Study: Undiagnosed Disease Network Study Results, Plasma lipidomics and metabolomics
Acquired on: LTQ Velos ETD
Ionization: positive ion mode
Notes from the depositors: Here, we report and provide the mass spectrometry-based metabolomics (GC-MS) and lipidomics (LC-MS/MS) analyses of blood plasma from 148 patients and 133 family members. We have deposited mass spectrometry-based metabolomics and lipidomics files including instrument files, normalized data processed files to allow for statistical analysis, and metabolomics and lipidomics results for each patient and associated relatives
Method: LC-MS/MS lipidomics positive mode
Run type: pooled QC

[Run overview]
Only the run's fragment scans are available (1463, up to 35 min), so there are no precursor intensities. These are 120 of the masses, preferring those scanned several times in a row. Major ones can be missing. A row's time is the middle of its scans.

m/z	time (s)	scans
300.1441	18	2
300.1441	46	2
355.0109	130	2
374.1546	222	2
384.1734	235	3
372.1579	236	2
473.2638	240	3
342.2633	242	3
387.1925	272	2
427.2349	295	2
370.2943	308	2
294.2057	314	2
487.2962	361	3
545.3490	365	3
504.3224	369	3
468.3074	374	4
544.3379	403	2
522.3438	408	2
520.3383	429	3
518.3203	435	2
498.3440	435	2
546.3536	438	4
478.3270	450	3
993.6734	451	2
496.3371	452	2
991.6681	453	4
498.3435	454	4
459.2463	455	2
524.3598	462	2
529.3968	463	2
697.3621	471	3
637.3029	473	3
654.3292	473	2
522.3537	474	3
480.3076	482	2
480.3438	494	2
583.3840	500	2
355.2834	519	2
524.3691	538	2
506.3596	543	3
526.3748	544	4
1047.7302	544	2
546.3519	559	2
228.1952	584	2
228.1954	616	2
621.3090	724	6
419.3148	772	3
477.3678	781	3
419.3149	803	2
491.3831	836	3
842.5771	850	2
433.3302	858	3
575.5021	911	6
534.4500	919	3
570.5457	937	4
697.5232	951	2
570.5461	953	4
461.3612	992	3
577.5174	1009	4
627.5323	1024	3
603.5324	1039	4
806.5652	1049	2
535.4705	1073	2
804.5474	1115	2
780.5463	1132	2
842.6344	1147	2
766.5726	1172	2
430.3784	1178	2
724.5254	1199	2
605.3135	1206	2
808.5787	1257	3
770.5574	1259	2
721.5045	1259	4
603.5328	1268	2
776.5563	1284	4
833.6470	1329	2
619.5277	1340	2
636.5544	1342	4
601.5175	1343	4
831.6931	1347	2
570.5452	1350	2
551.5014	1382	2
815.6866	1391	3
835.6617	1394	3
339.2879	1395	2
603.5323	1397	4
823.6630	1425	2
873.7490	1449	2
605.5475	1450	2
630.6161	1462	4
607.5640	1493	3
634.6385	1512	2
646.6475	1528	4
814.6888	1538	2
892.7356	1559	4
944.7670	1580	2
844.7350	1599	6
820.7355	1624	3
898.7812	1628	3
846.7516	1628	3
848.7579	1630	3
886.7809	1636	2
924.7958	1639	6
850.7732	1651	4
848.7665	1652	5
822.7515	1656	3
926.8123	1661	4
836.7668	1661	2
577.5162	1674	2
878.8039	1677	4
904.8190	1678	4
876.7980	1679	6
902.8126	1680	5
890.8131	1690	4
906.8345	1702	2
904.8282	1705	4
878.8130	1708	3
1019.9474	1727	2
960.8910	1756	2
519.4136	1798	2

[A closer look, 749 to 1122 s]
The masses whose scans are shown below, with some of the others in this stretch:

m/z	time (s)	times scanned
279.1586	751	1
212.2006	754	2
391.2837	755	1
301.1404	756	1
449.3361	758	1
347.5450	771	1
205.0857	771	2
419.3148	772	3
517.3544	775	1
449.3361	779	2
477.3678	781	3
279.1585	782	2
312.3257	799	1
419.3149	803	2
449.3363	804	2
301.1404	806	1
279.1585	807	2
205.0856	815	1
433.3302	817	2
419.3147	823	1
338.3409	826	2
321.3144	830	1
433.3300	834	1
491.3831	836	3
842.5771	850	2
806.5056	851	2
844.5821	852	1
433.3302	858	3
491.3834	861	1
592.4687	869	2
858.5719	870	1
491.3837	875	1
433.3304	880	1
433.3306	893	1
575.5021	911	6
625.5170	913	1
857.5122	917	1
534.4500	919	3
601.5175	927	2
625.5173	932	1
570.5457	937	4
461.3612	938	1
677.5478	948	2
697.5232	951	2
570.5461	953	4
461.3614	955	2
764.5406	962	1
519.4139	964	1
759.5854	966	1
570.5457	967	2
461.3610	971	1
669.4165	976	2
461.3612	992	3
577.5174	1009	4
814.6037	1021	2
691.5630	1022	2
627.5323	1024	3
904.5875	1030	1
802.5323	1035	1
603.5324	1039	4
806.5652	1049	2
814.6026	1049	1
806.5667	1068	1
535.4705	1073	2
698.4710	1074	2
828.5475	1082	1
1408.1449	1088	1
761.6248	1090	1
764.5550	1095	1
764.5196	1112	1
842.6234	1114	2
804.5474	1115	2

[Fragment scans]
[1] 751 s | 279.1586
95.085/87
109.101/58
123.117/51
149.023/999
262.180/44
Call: Tentatively Dibutyl phthalate, CCCCOC(=O)c1ccccc1C(=O)OCCCC or a related isomer (C16H22O4, [M+H]+). Class: Benzene and substituted derivatives.
Peaks: m/z 95.085 C7H11+; m/z 109.101 C8H13+; m/z 123.117 C9H15+; m/z 149.023 C8H5O3+

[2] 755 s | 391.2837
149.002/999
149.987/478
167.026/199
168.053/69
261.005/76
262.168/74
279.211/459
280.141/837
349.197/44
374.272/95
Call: Tentative composition C24H39O4+. This scan alone may not settle the call. Some main peaks are unassigned, so the spectrum may be mixed.

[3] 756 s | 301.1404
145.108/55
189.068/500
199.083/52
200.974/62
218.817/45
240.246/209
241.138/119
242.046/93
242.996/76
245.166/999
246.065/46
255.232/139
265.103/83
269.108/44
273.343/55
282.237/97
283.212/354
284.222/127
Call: Tentative composition C16H22NaO4+. This scan alone may not settle the call. Some main peaks are unassigned, so the spectrum may be mixed.

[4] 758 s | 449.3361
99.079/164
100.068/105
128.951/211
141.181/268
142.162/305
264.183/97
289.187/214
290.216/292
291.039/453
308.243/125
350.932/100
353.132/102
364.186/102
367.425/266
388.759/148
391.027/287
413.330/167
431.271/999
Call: Tentative composition C26H45N2O4+. This scan alone may not settle the call. Some main peaks are unassigned, so the spectrum may be mixed.

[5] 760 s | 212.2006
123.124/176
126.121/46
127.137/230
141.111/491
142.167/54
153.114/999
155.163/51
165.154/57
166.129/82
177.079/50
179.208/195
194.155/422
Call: Tentative composition C13H26NO+. This scan alone may not settle the call. Some main peaks are unassigned, so the spectrum may be mixed.

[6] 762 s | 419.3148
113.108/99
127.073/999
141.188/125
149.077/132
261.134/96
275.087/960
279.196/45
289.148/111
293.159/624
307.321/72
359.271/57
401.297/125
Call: The ion is C26H43O4+. This scan alone may not settle the call. Some main peaks are unassigned, so the spectrum may be mixed.

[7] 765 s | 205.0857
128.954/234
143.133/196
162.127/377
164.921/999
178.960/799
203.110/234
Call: Likely inorganic or metal-containing ion.

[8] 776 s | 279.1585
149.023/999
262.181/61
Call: Likely formula C16H22O4 ([M+H]+, ion C16H23O4+). Class: Benzene and substituted derivatives.
Peaks: m/z 149.023 C8H5O3+

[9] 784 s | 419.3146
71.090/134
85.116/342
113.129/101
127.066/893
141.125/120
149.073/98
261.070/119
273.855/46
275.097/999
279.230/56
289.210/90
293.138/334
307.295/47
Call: The ion is C26H43O4+. This scan alone may not settle the call. Some main peaks are unassigned, so the spectrum may be mixed.

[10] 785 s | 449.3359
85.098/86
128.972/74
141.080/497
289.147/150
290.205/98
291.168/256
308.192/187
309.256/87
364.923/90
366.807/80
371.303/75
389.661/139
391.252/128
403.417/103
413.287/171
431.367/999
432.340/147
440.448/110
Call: Tentative composition C26H45N2O4+. This scan alone may not settle the call. Some main peaks are unassigned, so the spectrum may be mixed.

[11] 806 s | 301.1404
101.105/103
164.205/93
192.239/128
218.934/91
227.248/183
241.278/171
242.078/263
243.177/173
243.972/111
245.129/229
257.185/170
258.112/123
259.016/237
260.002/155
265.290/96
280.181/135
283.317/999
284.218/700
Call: The ion is C16H22NaO4+. Another ion of the same compound would help confirm this. Some main peaks are unassigned, so the spectrum may be mixed.

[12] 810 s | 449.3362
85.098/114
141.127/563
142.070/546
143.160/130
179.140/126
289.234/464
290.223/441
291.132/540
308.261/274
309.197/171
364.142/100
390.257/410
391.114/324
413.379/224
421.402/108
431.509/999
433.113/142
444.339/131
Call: Tentative composition C26H45N2O4+. This scan alone may not settle the call. Some main peaks are unassigned, so the spectrum may be mixed.

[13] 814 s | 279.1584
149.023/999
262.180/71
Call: Likely formula C16H22O4 ([M+H]+, ion C16H23O4+). Class: Benzene and substituted derivatives.
Peaks: m/z 149.023 C8H5O3+

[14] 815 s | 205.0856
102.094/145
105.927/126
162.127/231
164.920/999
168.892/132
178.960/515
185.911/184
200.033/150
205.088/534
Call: Tentative composition C12H13O3+. This scan alone may not settle the call.

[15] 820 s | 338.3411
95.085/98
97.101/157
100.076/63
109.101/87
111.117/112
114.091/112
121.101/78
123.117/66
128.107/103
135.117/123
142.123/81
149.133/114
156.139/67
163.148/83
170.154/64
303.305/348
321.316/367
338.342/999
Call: FA 22:1 amide, C22H43NO, [M+H]+ (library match). (fatty acid amide).
Peaks: m/z 97.101 C7H13+; m/z 109.101 C8H13+; m/z 111.117 C8H15+; m/z 114.091 C6H12NO+; m/z 121.101 C9H13+; m/z 123.117 C9H15+; m/z 128.107 C7H14NO+; m/z 135.117 C10H15+; m/z 142.123 C8H16NO+; m/z 149.133 C11H17+; m/z 156.139 C9H18NO+; m/z 163.148 C12H19+; m/z 170.154 C10H20NO+; m/z 303.305 C22H39+ loss of H2O + NH3; m/z 321.316 C22H41O+ loss of NH3; m/z 338.342 C22H44NO+ precursor

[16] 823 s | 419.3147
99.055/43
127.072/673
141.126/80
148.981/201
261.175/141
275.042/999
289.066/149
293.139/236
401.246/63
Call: The ion is C26H43O4+. This scan alone may not settle the call. Some main peaks are unassigned, so the spectrum may be mixed.

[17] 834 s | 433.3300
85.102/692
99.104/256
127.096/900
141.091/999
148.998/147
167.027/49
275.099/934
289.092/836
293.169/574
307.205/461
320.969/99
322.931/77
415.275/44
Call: Tentative composition C27H45O4+. This scan alone may not settle the call. Some main peaks are unassigned, so the spectrum may be mixed.

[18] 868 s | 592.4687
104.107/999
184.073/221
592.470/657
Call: Lipid LPC O-24:1 (C32H66NO6P, [M+H]+); chains and positions are not fixed.
Peaks: m/z 104.107 C5H14NO+; m/z 184.073 C5H15NO4P+; m/z 592.470 C32H67NO6P+ precursor

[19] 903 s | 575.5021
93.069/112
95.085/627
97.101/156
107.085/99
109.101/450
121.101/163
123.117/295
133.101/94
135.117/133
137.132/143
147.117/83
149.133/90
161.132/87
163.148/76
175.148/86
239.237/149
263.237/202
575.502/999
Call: The ion is C37H67O4+. Class: Glycerolipids.
Peaks: m/z 93.069 C7H9+; m/z 95.085 C7H11+; m/z 97.101 C7H13+; m/z 107.085 C8H11+; m/z 109.101 C8H13+; m/z 121.101 C9H13+; m/z 123.117 C9H15+; m/z 133.101 C10H13+; m/z 135.117 C10H15+; m/z 137.132 C10H17+; m/z 147.117 C11H15+; m/z 149.133 C11H17+; m/z 161.132 C12H17+; m/z 163.148 C12H19+; m/z 175.148 C13H19+; m/z 239.237 C16H31O+; m/z 263.237 C18H31O+; m/z 575.502 C37H67O4+ precursor

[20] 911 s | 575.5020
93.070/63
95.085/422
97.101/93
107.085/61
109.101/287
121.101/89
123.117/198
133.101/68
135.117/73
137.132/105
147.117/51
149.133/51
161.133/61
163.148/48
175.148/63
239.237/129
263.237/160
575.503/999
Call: The ion is C37H67O4+.
Peaks: m/z 93.070 C7H9+; m/z 95.085 C7H11+; m/z 97.101 C7H13+; m/z 107.085 C8H11+; m/z 109.101 C8H13+; m/z 121.101 C9H13+; m/z 123.117 C9H15+; m/z 133.101 C10H13+; m/z 135.117 C10H15+; m/z 137.132 C10H17+; m/z 147.117 C11H15+; m/z 149.133 C11H17+; m/z 161.133 C12H17+; m/z 163.148 C12H19+; m/z 175.148 C13H19+; m/z 239.237 C16H31O+; m/z 263.237 C18H31O+; m/z 575.503 C37H67O4+ precursor

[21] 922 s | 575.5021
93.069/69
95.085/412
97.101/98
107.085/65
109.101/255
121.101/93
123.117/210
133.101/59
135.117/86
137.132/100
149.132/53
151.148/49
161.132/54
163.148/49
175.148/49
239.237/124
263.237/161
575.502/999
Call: The ion is C37H67O4+. Class: Glycerolipids.
Peaks: m/z 93.069 C7H9+; m/z 95.085 C7H11+; m/z 97.101 C7H13+; m/z 107.085 C8H11+; m/z 109.101 C8H13+; m/z 121.101 C9H13+; m/z 123.117 C9H15+; m/z 133.101 C10H13+; m/z 135.117 C10H15+; m/z 137.132 C10H17+; m/z 149.132 C11H17+; m/z 151.148 C11H19+; m/z 161.132 C12H17+; m/z 163.148 C12H19+; m/z 175.148 C13H19+; m/z 239.237 C16H31O+; m/z 263.237 C18H31O+; m/z 575.502 C37H67O4+ precursor

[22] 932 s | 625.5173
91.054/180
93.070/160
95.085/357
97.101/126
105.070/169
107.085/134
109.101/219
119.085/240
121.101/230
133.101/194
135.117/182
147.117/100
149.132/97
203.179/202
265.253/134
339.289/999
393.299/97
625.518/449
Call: Likely formula C41H70O5 ([M+H-H2O]+, ion C41H69O4+). Class: Glycerolipids.
Peaks: m/z 91.054 C7H7+; m/z 93.070 C7H9+; m/z 95.085 C7H11+; m/z 97.101 C7H13+; m/z 105.070 C8H9+; m/z 107.085 C8H11+; m/z 109.101 C8H13+; m/z 119.085 C9H11+; m/z 121.101 C9H13+; m/z 133.101 C10H13+; m/z 135.117 C10H15+; m/z 147.117 C11H15+; m/z 149.132 C11H17+; m/z 203.179 C15H23+; m/z 265.253 C18H33O+; m/z 339.289 C21H39O3+; m/z 393.299 C24H41O4+; m/z 625.518 C41H69O4+ precursor

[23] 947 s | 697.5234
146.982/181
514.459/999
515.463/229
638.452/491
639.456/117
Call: Lipid SM 32:1;O2 (C37H75N2O6P, [M+Na]+); chains and positions are not fixed.
Peaks: m/z 146.982 C2H5NaO4P+; m/z 638.452 C34H66NNaO6P+ loss of C3H9N

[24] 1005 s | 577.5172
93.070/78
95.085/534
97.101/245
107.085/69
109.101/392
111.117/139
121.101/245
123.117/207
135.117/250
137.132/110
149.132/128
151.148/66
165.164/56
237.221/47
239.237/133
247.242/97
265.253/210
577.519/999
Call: The ion is C37H69O4+.
Peaks: m/z 93.070 C7H9+; m/z 95.085 C7H11+; m/z 97.101 C7H13+; m/z 107.085 C8H11+; m/z 109.101 C8H13+; m/z 111.117 C8H15+; m/z 121.101 C9H13+; m/z 123.117 C9H15+; m/z 135.117 C10H15+; m/z 137.132 C10H17+; m/z 149.132 C11H17+; m/z 151.148 C11H19+; m/z 165.164 C12H21+; m/z 237.221 C16H29O+; m/z 239.237 C16H31O+; m/z 247.242 C18H31+; m/z 265.253 C18H33O+; m/z 577.519 C37H69O4+ precursor

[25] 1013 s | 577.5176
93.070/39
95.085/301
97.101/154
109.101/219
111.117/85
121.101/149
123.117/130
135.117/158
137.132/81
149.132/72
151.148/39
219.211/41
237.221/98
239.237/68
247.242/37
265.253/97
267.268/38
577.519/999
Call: The ion is C37H69O4+. Class: Glycerolipids.
Peaks: m/z 93.070 C7H9+; m/z 95.085 C7H11+; m/z 97.101 C7H13+; m/z 109.101 C8H13+; m/z 111.117 C8H15+; m/z 121.101 C9H13+; m/z 123.117 C9H15+; m/z 135.117 C10H15+; m/z 137.132 C10H17+; m/z 149.132 C11H17+; m/z 151.148 C11H19+; m/z 219.211 C16H27+; m/z 237.221 C16H29O+; m/z 239.237 C16H31O+; m/z 247.242 C18H31+; m/z 265.253 C18H33O+; m/z 267.268 C18H35O+; m/z 577.519 C37H69O4+ precursor

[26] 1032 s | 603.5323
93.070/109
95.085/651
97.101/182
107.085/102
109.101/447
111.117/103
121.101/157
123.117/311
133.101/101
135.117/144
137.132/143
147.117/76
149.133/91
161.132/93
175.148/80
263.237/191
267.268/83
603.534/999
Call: Likely formula C39H72O5 ([M+H-H2O]+, ion C39H71O4+). Class: Glycerolipids.
Peaks: m/z 93.070 C7H9+; m/z 95.085 C7H11+; m/z 97.101 C7H13+; m/z 107.085 C8H11+; m/z 109.101 C8H13+; m/z 111.117 C8H15+; m/z 121.101 C9H13+; m/z 123.117 C9H15+; m/z 133.101 C10H13+; m/z 135.117 C10H15+; m/z 137.132 C10H17+; m/z 147.117 C11H15+; m/z 149.133 C11H17+; m/z 161.132 C12H17+; m/z 175.148 C13H19+; m/z 263.237 C18H31O+; m/z 267.268 C18H35O+; m/z 603.534 C39H71O4+ precursor

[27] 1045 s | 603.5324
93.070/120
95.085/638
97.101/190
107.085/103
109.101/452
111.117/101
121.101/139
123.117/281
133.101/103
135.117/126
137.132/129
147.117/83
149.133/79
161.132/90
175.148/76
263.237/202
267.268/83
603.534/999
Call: Likely formula C39H72O5 ([M+H-H2O]+, ion C39H71O4+). Class: Glycerolipids.
Peaks: m/z 93.070 C7H9+; m/z 95.085 C7H11+; m/z 97.101 C7H13+; m/z 107.085 C8H11+; m/z 109.101 C8H13+; m/z 111.117 C8H15+; m/z 121.101 C9H13+; m/z 123.117 C9H15+; m/z 133.101 C10H13+; m/z 135.117 C10H15+; m/z 137.132 C10H17+; m/z 147.117 C11H15+; m/z 149.133 C11H17+; m/z 161.132 C12H17+; m/z 175.148 C13H19+; m/z 263.237 C18H31O+; m/z 267.268 C18H35O+; m/z 603.534 C39H71O4+ precursor

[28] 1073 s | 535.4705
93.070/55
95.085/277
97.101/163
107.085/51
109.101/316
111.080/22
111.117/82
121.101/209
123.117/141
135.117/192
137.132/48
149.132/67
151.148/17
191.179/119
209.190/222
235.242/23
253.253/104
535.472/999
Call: The ion is C34H63O4+. Class: Glycerolipids.
Peaks: m/z 93.070 C7H9+; m/z 95.085 C7H11+; m/z 97.101 C7H13+; m/z 107.085 C8H11+; m/z 109.101 C8H13+; m/z 111.080 C7H11O+; m/z 111.117 C8H15+; m/z 121.101 C9H13+; m/z 123.117 C9H15+; m/z 135.117 C10H15+; m/z 137.132 C10H17+; m/z 149.132 C11H17+; m/z 151.148 C11H19+; m/z 191.179 C14H23+; m/z 209.190 C14H25O+; m/z 235.242 C17H31+; m/z 253.253 C17H33O+; m/z 535.472 C34H63O4+ precursor

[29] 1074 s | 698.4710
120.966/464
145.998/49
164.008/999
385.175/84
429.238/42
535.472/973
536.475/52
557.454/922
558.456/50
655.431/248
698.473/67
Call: Likely formula C36H70NO8P ([M+Na]+, ion C36H70NNaO8P+).
Peaks: m/z 145.998 C2H6NNaO3P+; m/z 164.008 C2H8NNaO4P+; m/z 385.175 C17H31NaO6P+; m/z 535.472 C34H63O4+; m/z 557.454 C34H62NaO4+; m/z 655.431 C34H65NaO8P+ loss of C2H5N; m/z 698.473 C36H70NNaO8P+ precursor

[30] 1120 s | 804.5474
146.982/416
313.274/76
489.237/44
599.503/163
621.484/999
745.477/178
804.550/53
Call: Likely formula C44H80NO8P ([M+Na]+, ion C44H80NNaO8P+). Class: Glycerophospholipids.
Peaks: m/z 146.982 C2H5NaO4P+; m/z 313.274 C19H37O3+; m/z 489.237 C25H39NaO6P+; m/z 745.477 C41H71NaO8P+ loss of C3H9N; m/z 804.550 C44H80NNaO8P+ precursor

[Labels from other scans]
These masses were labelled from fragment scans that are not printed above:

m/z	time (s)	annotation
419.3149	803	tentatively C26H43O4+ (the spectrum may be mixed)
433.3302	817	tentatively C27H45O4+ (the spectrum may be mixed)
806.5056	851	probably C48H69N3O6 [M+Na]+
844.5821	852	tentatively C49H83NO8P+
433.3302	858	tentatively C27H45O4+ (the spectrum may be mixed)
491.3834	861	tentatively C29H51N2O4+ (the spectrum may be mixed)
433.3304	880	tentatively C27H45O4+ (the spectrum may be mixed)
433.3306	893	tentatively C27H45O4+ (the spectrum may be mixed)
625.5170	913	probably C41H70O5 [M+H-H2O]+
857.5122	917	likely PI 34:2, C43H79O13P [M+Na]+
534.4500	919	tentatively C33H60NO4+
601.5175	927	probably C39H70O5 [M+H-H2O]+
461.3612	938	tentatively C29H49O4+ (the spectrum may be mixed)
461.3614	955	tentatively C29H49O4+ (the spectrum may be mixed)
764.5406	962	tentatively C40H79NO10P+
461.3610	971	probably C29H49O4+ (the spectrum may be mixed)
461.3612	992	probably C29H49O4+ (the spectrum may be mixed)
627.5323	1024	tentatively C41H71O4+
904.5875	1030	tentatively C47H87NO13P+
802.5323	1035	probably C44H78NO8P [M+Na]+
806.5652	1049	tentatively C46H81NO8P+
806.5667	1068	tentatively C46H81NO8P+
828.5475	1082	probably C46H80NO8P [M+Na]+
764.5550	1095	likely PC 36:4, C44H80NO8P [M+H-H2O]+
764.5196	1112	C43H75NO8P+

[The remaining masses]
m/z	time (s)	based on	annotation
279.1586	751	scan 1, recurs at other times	tentatively Dibutyl phthalate or an isomer, C16H22O4 [M+H]+, usually a lab contaminant (perhaps background, or a peak's tail)
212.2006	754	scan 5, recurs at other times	tentatively C13H26NO+ (the spectrum may be mixed) (perhaps background, or a peak's tail)
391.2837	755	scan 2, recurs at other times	tentatively C24H39O4+ (the spectrum may be mixed) (perhaps background, or a peak's tail)
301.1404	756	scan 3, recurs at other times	tentatively C16H22NaO4+ (the spectrum may be mixed) (perhaps background, or a peak's tail)
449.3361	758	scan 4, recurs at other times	tentatively C26H45N2O4+ (the spectrum may be mixed) (perhaps background, or a peak's tail)
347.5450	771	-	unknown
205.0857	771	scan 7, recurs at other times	probably an inorganic or metal-containing ion (perhaps background, or a peak's tail)
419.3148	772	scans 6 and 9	probably C26H43O4+ (the spectrum may be mixed)
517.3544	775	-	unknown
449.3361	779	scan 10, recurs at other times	tentatively C26H45N2O4+ (the spectrum may be mixed) (perhaps background, or a peak's tail)
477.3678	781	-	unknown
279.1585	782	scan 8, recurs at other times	probably C16H22O4 [M+H]+ (perhaps background, or a peak's tail)
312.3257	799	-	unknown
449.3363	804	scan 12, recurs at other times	tentatively C26H45N2O4+ (the spectrum may be mixed) (perhaps background, or a peak's tail)
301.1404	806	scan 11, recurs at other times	probably C16H22NaO4+ (the spectrum may be mixed) (perhaps background, or a peak's tail)
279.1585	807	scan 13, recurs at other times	probably C16H22O4 [M+H]+ (perhaps background, or a peak's tail)
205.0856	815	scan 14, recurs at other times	tentatively C12H13O3+ (perhaps background, or a peak's tail)
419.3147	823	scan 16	probably C26H43O4+ (the spectrum may be mixed)
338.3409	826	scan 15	putatively FA 22:1 amide, C22H43NO [M+H]+, usually a lab contaminant
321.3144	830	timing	probably [M+H-NH3]+ of the molecule that gives 338.3409 (putatively FA 22:1 amide), usually a lab contaminant
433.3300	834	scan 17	tentatively C27H45O4+ (the spectrum may be mixed)
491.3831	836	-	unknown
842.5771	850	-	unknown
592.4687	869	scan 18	LPC O-24:1, C32H66NO6P [M+H]+
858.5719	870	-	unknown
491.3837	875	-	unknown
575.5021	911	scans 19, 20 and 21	C37H67O4+
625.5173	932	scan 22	probably C41H70O5 [M+H-H2O]+
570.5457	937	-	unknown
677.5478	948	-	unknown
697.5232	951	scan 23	SM 32:1;O2, C37H75N2O6P [M+Na]+
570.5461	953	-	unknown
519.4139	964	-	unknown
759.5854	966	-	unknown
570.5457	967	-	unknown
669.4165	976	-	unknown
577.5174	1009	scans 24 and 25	C37H69O4+
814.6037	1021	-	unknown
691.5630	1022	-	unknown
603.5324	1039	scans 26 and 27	probably C39H72O5 [M+H-H2O]+
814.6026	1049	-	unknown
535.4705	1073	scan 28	C34H63O4+
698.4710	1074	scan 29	probably C36H70NO8P [M+Na]+
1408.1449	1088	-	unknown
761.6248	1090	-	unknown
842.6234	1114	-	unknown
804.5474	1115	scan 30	probably C44H80NO8P [M+Na]+

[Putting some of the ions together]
- At 826 s, 2 masses probably come from one molecule, putatively FA 22:1 amide (C22H43NO), usually a lab contaminant: 338.3409 [M+H]+ and 321.3144 [M+H-NH3]+.